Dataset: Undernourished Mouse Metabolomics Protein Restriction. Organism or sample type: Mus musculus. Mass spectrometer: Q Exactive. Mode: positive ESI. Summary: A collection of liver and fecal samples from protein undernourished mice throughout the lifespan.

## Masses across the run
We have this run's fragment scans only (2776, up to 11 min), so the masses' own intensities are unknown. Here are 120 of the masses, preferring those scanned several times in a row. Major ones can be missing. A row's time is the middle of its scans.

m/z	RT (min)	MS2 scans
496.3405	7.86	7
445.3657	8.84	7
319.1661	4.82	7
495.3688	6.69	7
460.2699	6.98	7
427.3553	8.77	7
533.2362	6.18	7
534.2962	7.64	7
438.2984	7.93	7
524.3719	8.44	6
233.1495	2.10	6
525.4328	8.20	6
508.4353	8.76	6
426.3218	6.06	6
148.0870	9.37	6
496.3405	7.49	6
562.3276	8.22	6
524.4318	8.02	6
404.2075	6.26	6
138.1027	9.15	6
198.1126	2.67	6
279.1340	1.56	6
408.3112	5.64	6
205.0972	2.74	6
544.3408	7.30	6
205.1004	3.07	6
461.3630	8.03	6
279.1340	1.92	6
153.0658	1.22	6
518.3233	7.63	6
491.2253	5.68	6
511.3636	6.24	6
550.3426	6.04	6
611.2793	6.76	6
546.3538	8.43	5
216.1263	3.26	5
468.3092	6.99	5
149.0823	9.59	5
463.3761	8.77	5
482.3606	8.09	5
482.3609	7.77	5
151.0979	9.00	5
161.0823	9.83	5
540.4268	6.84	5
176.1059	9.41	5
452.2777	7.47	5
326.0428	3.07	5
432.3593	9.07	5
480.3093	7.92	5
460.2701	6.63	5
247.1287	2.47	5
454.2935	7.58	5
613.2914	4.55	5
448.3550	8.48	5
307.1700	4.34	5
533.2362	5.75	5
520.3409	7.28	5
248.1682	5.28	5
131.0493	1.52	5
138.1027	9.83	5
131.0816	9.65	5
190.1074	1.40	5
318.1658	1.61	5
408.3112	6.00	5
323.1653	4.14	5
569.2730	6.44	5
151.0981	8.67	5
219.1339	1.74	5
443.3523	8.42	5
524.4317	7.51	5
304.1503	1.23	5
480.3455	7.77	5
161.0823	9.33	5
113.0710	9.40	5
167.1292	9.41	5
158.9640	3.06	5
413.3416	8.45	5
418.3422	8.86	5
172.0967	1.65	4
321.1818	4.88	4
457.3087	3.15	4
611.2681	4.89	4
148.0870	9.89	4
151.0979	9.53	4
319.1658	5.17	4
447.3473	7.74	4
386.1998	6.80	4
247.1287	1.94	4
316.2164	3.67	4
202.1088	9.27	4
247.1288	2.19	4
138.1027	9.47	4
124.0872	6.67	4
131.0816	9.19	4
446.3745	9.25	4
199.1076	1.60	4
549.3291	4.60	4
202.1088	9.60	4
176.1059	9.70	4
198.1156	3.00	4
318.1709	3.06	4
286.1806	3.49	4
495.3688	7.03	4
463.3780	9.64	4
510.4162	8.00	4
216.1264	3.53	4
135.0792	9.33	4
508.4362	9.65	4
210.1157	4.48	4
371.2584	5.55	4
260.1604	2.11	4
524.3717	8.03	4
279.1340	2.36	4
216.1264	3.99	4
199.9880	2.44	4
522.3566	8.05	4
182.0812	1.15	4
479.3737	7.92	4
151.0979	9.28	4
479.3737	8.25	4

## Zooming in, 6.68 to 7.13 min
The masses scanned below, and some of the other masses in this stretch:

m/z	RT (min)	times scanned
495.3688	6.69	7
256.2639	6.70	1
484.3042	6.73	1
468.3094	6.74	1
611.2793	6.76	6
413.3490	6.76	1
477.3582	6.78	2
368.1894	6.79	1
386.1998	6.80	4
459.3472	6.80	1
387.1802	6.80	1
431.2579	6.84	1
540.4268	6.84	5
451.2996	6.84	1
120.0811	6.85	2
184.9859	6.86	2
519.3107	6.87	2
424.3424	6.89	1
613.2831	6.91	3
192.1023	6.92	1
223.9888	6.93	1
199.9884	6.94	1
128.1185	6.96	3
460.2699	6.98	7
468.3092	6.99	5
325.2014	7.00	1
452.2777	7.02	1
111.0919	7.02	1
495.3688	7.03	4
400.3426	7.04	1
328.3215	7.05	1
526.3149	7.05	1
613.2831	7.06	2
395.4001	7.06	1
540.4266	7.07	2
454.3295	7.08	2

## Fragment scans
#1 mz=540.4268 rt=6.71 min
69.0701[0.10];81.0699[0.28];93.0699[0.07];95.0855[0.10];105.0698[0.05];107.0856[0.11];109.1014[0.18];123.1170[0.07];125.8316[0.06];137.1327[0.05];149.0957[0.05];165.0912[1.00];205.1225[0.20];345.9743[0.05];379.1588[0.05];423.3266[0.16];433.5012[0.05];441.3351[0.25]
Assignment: C31H58NO6+; most likely C31H54O6 as [M+NH4]+. No structure assigned. Confidence 0.83.
Fragment ions:
69.0701: C5H9+
81.0699: C6H9+
93.0699: C7H9+
95.0855: C7H11+
105.0698: C8H9+
107.0856: C8H11+
109.1014: C8H13+
123.1170: C9H15+
137.1327: C10H17+
149.0957: C10H13O+
165.0912: C10H13O2+
205.1225: C13H17O2+
423.3266: C29H43O2+
441.3351: C29H45O3+

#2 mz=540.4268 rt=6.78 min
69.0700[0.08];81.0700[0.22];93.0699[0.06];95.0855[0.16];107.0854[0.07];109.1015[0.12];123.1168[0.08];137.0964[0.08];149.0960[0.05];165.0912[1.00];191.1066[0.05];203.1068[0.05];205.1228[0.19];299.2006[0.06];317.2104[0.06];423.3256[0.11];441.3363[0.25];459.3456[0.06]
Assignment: C31H58NO6+; most likely C31H54O6 as [M+NH4]+. No structure assigned. Confidence 0.85. Likely class: Prenol lipids.
Fragment ions:
69.0700: C5H9+
81.0700: C6H9+
93.0699: C7H9+
95.0855: C7H11+
107.0854: C8H11+
109.1015: C8H13+
123.1168: C9H15+
137.0964: C9H13O+
149.0960: C10H13O+
165.0912: C10H13O2+
191.1066: C12H15O2+
203.1068: C13H15O2+
205.1228: C13H17O2+
423.3256: C29H43O2+
441.3363: C29H45O3+
459.3456: C29H47O4+

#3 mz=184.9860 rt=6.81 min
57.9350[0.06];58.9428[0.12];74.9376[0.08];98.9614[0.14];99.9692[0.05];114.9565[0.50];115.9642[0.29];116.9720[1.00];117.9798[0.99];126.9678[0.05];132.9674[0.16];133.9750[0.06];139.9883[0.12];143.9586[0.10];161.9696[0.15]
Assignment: Reads as inorganic or metal-containing ion. Confidence 0.80.

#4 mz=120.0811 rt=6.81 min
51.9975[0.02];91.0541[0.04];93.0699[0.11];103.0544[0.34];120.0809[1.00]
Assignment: Ion formula C8H10N+; adduct and structure open. Confidence 1.00.
Fragment ions:
91.0541: C7H7+ loss of CH3N
93.0699: C7H9+ loss of HCN
103.0544: C8H7+ loss of NH3
120.0809: C8H10N+ (precursor)

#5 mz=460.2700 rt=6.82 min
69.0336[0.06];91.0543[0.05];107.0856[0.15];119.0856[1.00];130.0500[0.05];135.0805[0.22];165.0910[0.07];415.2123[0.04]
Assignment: Best ion formula, uncertain: C26H38NO6+. This scan alone may not settle the call. Confidence 0.69.
Fragment ions:
69.0336: C4H5O+
91.0543: C7H7+
107.0856: C8H11+
119.0856: C9H11+
135.0805: C9H11O+
165.0910: C10H13O2+
415.2123: C24H31O6+ loss of C2H7N

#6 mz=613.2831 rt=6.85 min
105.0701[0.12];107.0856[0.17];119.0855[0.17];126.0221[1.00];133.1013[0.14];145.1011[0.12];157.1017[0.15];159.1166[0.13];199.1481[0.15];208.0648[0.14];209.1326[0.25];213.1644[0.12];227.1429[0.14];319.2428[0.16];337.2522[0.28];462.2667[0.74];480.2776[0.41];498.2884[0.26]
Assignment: Tentatively 3-Sulfocholyltaurine, CC(CCC(=O)NCCS(=O)(=O)O)C1CCC2C3C(O)CC4CC(OS(=O)(=O)O)CCC4(C)C3CC(O)C12C or a related isomer (C26H45NO10S2, [M+NH4]+). Confidence 0.52.
Fragment ions:
105.0701: C8H9+
107.0856: C8H11+
119.0855: C9H11+
126.0221: C2H8NO3S+
133.1013: C10H13+
145.1011: C11H13+
157.1017: C12H13+
159.1166: C12H15+
199.1481: C15H19+
208.0648: C7H14NO4S+
213.1644: C16H21+
227.1429: C16H19O+
Structure candidates for C26H45NO10S2 [M+NH4]+, most likely first:
3-Sulfocholyltaurine, CC(CCC(=O)NCCS(=O)(=O)O)C1CCC2C3C(O)CC4CC(OS(=O)(=O)O)CCC4(C)C3CC(O)C12C: 0.26
CC(CCC(=O)NCCS(=O)(=O)O)C1CCC2C3C(OS(=O)(=O)O)CC4CC(O)CCC4(C)C3CC(O)C12C: 0.16
not listed: 0.58

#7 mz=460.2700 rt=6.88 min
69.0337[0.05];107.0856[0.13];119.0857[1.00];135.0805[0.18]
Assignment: Best ion formula, uncertain: C26H38NO6+. This scan alone may not settle the call. Confidence 0.70.
Fragment ions:
69.0337: C4H5O+
107.0856: C8H11+
119.0857: C9H11+
135.0805: C9H11O+

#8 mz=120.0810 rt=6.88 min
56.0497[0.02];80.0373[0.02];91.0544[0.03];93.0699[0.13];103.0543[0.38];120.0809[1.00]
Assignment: Ion formula C8H10N+; adduct and structure open. Confidence 1.00.
Fragment ions:
56.0497: C3H6N+ loss of C5H4
91.0544: C7H7+ loss of CH3N
93.0699: C7H9+ loss of HCN
103.0543: C8H7+ loss of NH3
120.0809: C8H10N+ (precursor)

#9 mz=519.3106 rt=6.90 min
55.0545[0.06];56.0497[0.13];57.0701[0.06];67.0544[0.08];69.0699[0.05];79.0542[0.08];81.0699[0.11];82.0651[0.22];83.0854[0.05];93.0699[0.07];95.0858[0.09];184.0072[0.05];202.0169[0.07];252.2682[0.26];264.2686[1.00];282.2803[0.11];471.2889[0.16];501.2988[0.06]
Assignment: Fragments with one fitting formula: 95.0858 C7H11+, 93.0699 C7H9+, 82.0651 C5H8N+, 81.0699 C6H9+, 79.0542 C6H7+, 69.0699 C5H9+, 67.0544 C5H7+, 57.0701 C4H9+, 56.0497 C3H6N+, 55.0545 C4H7+. Tentative formulas, best first: C25H47N2O7S+, score 0.38. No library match.

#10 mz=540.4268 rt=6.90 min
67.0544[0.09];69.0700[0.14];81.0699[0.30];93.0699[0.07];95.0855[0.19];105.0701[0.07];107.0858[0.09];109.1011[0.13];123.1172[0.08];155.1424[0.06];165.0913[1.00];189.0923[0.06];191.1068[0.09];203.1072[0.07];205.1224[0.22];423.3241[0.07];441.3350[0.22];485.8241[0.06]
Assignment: C31H58NO6+; most likely C31H54O6 as [M+NH4]+. No structure assigned. Confidence 0.85.
Fragment ions:
67.0544: C5H7+
69.0700: C5H9+
81.0699: C6H9+
93.0699: C7H9+
95.0855: C7H11+
105.0701: C8H9+
107.0858: C8H11+
109.1011: C8H13+
123.1172: C9H15+
155.1424: C10H19O+
165.0913: C10H13O2+
191.1068: C12H15O2+
203.1072: C13H15O2+
205.1224: C13H17O2+
423.3241: C29H43O2+
441.3350: C29H45O3+

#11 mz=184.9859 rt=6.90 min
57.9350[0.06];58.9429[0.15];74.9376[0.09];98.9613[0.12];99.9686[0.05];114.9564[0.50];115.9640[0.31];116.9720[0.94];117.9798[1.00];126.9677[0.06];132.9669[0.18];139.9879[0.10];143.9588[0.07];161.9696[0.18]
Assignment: Reads as inorganic or metal-containing ion. Confidence 0.80.

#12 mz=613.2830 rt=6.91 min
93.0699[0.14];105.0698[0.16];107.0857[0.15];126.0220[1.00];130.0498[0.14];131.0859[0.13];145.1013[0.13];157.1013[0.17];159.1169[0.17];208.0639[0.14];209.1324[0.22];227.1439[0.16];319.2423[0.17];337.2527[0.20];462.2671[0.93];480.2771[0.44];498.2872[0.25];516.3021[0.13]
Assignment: Tentatively 3-Sulfocholyltaurine, CC(CCC(=O)NCCS(=O)(=O)O)C1CCC2C3C(O)CC4CC(OS(=O)(=O)O)CCC4(C)C3CC(O)C12C or a related isomer (C26H45NO10S2, [M+NH4]+). Confidence 0.52.
Fragment ions:
93.0699: C7H9+
105.0698: C8H9+
107.0857: C8H11+
126.0220: C2H8NO3S+
130.0498: C5H8NO3+
131.0859: C10H11+
145.1013: C11H13+
157.1013: C12H13+
159.1169: C12H15+
208.0639: C7H14NO4S+
227.1439: C16H19O+
516.3021: C25H44N2O9+•
Structure candidates for C26H45NO10S2 [M+NH4]+, most likely first:
3-Sulfocholyltaurine, CC(CCC(=O)NCCS(=O)(=O)O)C1CCC2C3C(O)CC4CC(OS(=O)(=O)O)CCC4(C)C3CC(O)C12C: 0.26
CC(CCC(=O)NCCS(=O)(=O)O)C1CCC2C3C(OS(=O)(=O)O)CC4CC(O)CCC4(C)C3CC(O)C12C: 0.16
not listed: 0.58

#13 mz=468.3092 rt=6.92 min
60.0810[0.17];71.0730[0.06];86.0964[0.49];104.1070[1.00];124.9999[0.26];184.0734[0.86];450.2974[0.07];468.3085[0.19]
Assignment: Lipid: LPC 14:0 (C22H46NO7P, [M+H]+).
Fragment ions:
60.0810: C3H10N+
86.0964: C5H12N+
104.1070: C5H14NO+
124.9999: C2H6O4P+
184.0734: C5H15NO4P+
450.2974: C22H45NO6P+ loss of H2O
468.3085: C22H47NO7P+ (precursor)

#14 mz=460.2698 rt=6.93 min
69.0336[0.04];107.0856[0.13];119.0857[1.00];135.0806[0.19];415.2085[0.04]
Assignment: Best ion formula, uncertain: C26H38NO6+. This scan alone may not settle the call. Confidence 0.70.
Fragment ions:
69.0336: C4H5O+
107.0856: C8H11+
119.0857: C9H11+
135.0806: C9H11O+

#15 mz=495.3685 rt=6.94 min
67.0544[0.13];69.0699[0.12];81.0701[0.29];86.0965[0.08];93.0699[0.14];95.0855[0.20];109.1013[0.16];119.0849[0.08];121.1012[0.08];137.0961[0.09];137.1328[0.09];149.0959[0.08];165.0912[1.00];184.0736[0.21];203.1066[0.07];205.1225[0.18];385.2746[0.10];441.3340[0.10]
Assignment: C29H51O6+; most likely C29H50O6 as [M+H]+. No structure assigned. This scan alone may not settle the call. Confidence 0.88.
Fragment ions:
67.0544: C5H7+
69.0699: C5H9+
81.0701: C6H9+
93.0699: C7H9+
95.0855: C7H11+
109.1013: C8H13+
119.0849: C9H11+
121.1012: C9H13+
137.0961: C9H13O+
137.1328: C10H17+
149.0959: C10H13O+
165.0912: C10H13O2+
203.1066: C13H15O2+
205.1225: C13H17O2+

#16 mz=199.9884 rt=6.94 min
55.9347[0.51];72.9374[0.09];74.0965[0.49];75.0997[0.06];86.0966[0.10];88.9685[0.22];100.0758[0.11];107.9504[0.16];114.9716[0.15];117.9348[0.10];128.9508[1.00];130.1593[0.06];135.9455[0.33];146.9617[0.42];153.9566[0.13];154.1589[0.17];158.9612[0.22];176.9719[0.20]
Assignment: Reads as inorganic or metal-containing ion. Confidence 0.80.

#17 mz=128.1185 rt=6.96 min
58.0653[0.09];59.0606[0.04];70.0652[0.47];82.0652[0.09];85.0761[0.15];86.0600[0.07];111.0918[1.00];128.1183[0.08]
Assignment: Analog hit: 1-Methylhistamine | Cn1cnc(CCN)c1 | [M+H]+ | delta +2.0157 | +H2. (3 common, 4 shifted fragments) Formula C6H13N3, [M+H]+. Treat the relationship as a lead only.
Fragment ions:
58.0653: C3H8N+ loss of C3H6N2
70.0652: C4H8N+ loss of C2H6N2
82.0652: C5H8N+ loss of CH6N2
111.0918: C6H11N2+ loss of NH3
128.1183: C6H14N3+ (precursor)

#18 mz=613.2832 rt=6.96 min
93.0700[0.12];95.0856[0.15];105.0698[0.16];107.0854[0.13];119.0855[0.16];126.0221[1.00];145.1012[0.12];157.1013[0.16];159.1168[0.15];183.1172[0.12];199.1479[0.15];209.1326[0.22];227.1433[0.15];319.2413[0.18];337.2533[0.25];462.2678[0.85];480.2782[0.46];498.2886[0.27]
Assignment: Tentatively 3-Sulfocholyltaurine, CC(CCC(=O)NCCS(=O)(=O)O)C1CCC2C3C(O)CC4CC(OS(=O)(=O)O)CCC4(C)C3CC(O)C12C or a related isomer (C26H45NO10S2, [M+NH4]+). Confidence 0.52. Likely class: Steroids and steroid derivatives.
Fragment ions:
93.0700: C7H9+
95.0856: C7H11+
105.0698: C8H9+
107.0854: C8H11+
119.0855: C9H11+
126.0221: C2H8NO3S+
145.1012: C11H13+
157.1013: C12H13+
159.1168: C12H15+
183.1172: C14H15+
199.1479: C15H19+
227.1433: C16H19O+
462.2678: C22H40NO9+
Structure candidates for C26H45NO10S2 [M+NH4]+, most likely first:
3-Sulfocholyltaurine, CC(CCC(=O)NCCS(=O)(=O)O)C1CCC2C3C(O)CC4CC(OS(=O)(=O)O)CCC4(C)C3CC(O)C12C: 0.26
CC(CCC(=O)NCCS(=O)(=O)O)C1CCC2C3C(OS(=O)(=O)O)CC4CC(O)CCC4(C)C3CC(O)C12C: 0.16
not listed: 0.58

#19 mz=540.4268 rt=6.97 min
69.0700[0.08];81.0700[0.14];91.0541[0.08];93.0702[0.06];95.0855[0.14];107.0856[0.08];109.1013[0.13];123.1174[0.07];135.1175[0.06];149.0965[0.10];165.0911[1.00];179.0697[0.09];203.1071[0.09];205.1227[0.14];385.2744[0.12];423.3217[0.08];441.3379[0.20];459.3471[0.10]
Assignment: C31H58NO6+; most likely C31H54O6 as [M+NH4]+. No structure assigned. Confidence 0.85. Likely class: Prenol lipids.
Fragment ions:
69.0700: C5H9+
81.0700: C6H9+
91.0541: C7H7+
93.0702: C7H9+
95.0855: C7H11+
107.0856: C8H11+
109.1013: C8H13+
123.1174: C9H15+
135.1175: C10H15+
149.0965: C10H13O+
165.0911: C10H13O2+
179.0697: C10H11O3+
203.1071: C13H15O2+
205.1227: C13H17O2+
441.3379: C29H45O3+
459.3471: C29H47O4+

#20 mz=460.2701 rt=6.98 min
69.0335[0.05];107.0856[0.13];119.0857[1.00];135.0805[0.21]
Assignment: Best ion formula, uncertain: C26H38NO6+. This scan alone may not settle the call. Confidence 0.70.
Fragment ions:
69.0335: C4H5O+
107.0856: C8H11+
119.0857: C9H11+
135.0805: C9H11O+

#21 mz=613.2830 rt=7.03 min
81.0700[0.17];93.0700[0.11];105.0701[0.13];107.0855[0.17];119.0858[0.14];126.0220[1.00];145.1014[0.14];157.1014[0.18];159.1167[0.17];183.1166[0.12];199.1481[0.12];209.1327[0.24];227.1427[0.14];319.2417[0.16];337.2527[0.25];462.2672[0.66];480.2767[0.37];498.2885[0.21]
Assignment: Tentatively 3-Sulfocholyltaurine, CC(CCC(=O)NCCS(=O)(=O)O)C1CCC2C3C(O)CC4CC(OS(=O)(=O)O)CCC4(C)C3CC(O)C12C or a related isomer (C26H45NO10S2, [M+NH4]+). Confidence 0.52.
Fragment ions:
81.0700: C6H9+
93.0700: C7H9+
105.0701: C8H9+
107.0855: C8H11+
119.0858: C9H11+
126.0220: C2H8NO3S+
145.1014: C11H13+
157.1014: C12H13+
159.1167: C12H15+
183.1166: C14H15+
199.1481: C15H19+
227.1427: C16H19O+
Structure candidates for C26H45NO10S2 [M+NH4]+, most likely first:
3-Sulfocholyltaurine, CC(CCC(=O)NCCS(=O)(=O)O)C1CCC2C3C(O)CC4CC(OS(=O)(=O)O)CCC4(C)C3CC(O)C12C: 0.26
CC(CCC(=O)NCCS(=O)(=O)O)C1CCC2C3C(OS(=O)(=O)O)CC4CC(O)CCC4(C)C3CC(O)C12C: 0.16
not listed: 0.58

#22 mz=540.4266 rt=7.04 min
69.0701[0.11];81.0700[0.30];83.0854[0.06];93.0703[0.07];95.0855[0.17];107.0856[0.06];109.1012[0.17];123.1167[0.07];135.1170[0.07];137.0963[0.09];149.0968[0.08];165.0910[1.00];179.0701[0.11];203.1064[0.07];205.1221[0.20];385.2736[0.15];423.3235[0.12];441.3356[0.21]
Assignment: C31H58NO6+; most likely C31H54O6 as [M+NH4]+. No structure assigned. Confidence 0.85. Likely class: Prenol lipids.
Fragment ions:
69.0701: C5H9+
81.0700: C6H9+
83.0854: C6H11+
93.0703: C7H9+
95.0855: C7H11+
107.0856: C8H11+
109.1012: C8H13+
123.1167: C9H15+
135.1170: C10H15+
137.0963: C9H13O+
149.0968: C10H13O+
165.0910: C10H13O2+
179.0701: C10H11O3+
203.1064: C13H15O2+
205.1221: C13H17O2+
441.3356: C29H45O3+

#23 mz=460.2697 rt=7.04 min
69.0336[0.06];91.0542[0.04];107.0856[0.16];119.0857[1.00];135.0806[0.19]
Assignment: Best ion formula, uncertain: C26H38NO6+. This scan alone may not settle the call. Confidence 0.69.
Fragment ions:
69.0336: C4H5O+
91.0542: C7H7+
107.0856: C8H11+
119.0857: C9H11+
135.0806: C9H11O+

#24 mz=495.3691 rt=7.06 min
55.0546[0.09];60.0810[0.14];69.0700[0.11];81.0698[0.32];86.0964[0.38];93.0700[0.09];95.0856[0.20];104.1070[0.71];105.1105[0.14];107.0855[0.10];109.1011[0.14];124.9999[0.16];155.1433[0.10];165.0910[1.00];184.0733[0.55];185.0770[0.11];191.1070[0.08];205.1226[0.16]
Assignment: Fragments with one fitting formula: 155.1433 C10H19O+, 109.1011 C8H13+, 107.0855 C8H11+, 104.1070 C5H14NO+, 95.0856 C7H11+, 93.0700 C7H9+, 86.0964 C5H12N+, 81.0698 C6H9+, 69.0700 C5H9+, 60.0810 C3H10N+, 55.0546 C4H7+. No formula scored well. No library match.

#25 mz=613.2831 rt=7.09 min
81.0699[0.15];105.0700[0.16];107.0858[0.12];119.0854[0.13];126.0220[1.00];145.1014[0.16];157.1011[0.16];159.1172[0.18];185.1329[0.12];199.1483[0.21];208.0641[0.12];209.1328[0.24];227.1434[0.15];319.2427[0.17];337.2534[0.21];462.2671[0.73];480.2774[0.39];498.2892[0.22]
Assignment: Tentatively 3-Sulfocholyltaurine, CC(CCC(=O)NCCS(=O)(=O)O)C1CCC2C3C(O)CC4CC(OS(=O)(=O)O)CCC4(C)C3CC(O)C12C or a related isomer (C26H45NO10S2, [M+NH4]+). Confidence 0.52.
Fragment ions:
81.0699: C6H9+
105.0700: C8H9+
107.0858: C8H11+
119.0854: C9H11+
126.0220: C2H8NO3S+
145.1014: C11H13+
157.1011: C12H13+
159.1172: C12H15+
185.1329: C14H17+
199.1483: C15H19+
208.0641: C7H14NO4S+
227.1434: C16H19O+
Structure candidates for C26H45NO10S2 [M+NH4]+, most likely first:
3-Sulfocholyltaurine, CC(CCC(=O)NCCS(=O)(=O)O)C1CCC2C3C(O)CC4CC(OS(=O)(=O)O)CCC4(C)C3CC(O)C12C: 0.26
CC(CCC(=O)NCCS(=O)(=O)O)C1CCC2C3C(OS(=O)(=O)O)CC4CC(O)CCC4(C)C3CC(O)C12C: 0.16
not listed: 0.58

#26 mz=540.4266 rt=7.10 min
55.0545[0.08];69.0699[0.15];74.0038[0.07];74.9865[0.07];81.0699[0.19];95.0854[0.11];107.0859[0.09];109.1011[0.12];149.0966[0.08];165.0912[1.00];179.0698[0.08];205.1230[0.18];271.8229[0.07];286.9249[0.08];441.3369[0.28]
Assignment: C31H58NO6+; most likely C31H54O6 as [M+NH4]+. No structure assigned. Confidence 0.83.
Fragment ions:
55.0545: C4H7+
69.0699: C5H9+
81.0699: C6H9+
95.0854: C7H11+
107.0859: C8H11+
109.1011: C8H13+
149.0966: C10H13O+
165.0912: C10H13O2+
179.0698: C10H11O3+
205.1230: C13H17O2+
441.3369: C29H45O3+

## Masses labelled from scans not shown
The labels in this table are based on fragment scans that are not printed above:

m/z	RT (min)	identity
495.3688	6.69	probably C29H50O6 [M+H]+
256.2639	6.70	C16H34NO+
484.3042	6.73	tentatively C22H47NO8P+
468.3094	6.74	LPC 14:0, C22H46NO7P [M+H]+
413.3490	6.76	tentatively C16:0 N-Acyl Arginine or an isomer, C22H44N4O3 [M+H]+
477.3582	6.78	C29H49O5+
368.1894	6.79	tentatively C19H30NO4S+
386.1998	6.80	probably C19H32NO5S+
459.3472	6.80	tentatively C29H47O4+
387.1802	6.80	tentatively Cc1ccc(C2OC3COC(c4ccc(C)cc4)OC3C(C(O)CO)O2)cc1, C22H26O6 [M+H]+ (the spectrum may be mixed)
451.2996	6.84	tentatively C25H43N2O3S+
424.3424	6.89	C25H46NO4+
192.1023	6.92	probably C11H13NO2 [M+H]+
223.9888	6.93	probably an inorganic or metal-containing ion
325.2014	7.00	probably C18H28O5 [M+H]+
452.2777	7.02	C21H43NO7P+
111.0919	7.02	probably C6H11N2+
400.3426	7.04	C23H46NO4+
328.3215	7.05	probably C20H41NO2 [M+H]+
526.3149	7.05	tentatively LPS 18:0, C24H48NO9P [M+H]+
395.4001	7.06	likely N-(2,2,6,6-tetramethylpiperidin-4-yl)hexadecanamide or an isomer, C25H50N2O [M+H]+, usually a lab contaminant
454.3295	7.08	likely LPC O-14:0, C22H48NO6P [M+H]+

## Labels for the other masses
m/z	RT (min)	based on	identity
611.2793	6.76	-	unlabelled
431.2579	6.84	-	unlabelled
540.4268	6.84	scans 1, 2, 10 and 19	probably C31H54O6 [M+NH4]+
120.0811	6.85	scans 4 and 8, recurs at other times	C8H10N+ (perhaps background, or a peak's tail)
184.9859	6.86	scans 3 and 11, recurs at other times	probably an inorganic or metal-containing ion (perhaps background, or a peak's tail)
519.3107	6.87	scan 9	unlabelled
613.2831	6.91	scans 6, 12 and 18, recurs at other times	tentatively 3-Sulfocholyltaurine or an isomer, C26H45NO10S2 [M+NH4]+ (perhaps background, or a peak's tail)
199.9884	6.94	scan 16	probably an inorganic or metal-containing ion
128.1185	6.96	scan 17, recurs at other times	probably C6H13N3 [M+H]+ (perhaps background, or a peak's tail)
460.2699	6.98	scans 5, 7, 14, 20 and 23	tentatively C26H38NO6+
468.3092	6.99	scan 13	LPC 14:0, C22H46NO7P [M+H]+
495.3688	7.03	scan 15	probably C29H50O6 [M+H]+
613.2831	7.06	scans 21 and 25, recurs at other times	tentatively 3-Sulfocholyltaurine or an isomer, C26H45NO10S2 [M+NH4]+ (perhaps background, or a peak's tail)
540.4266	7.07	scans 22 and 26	probably C31H54O6 [M+NH4]+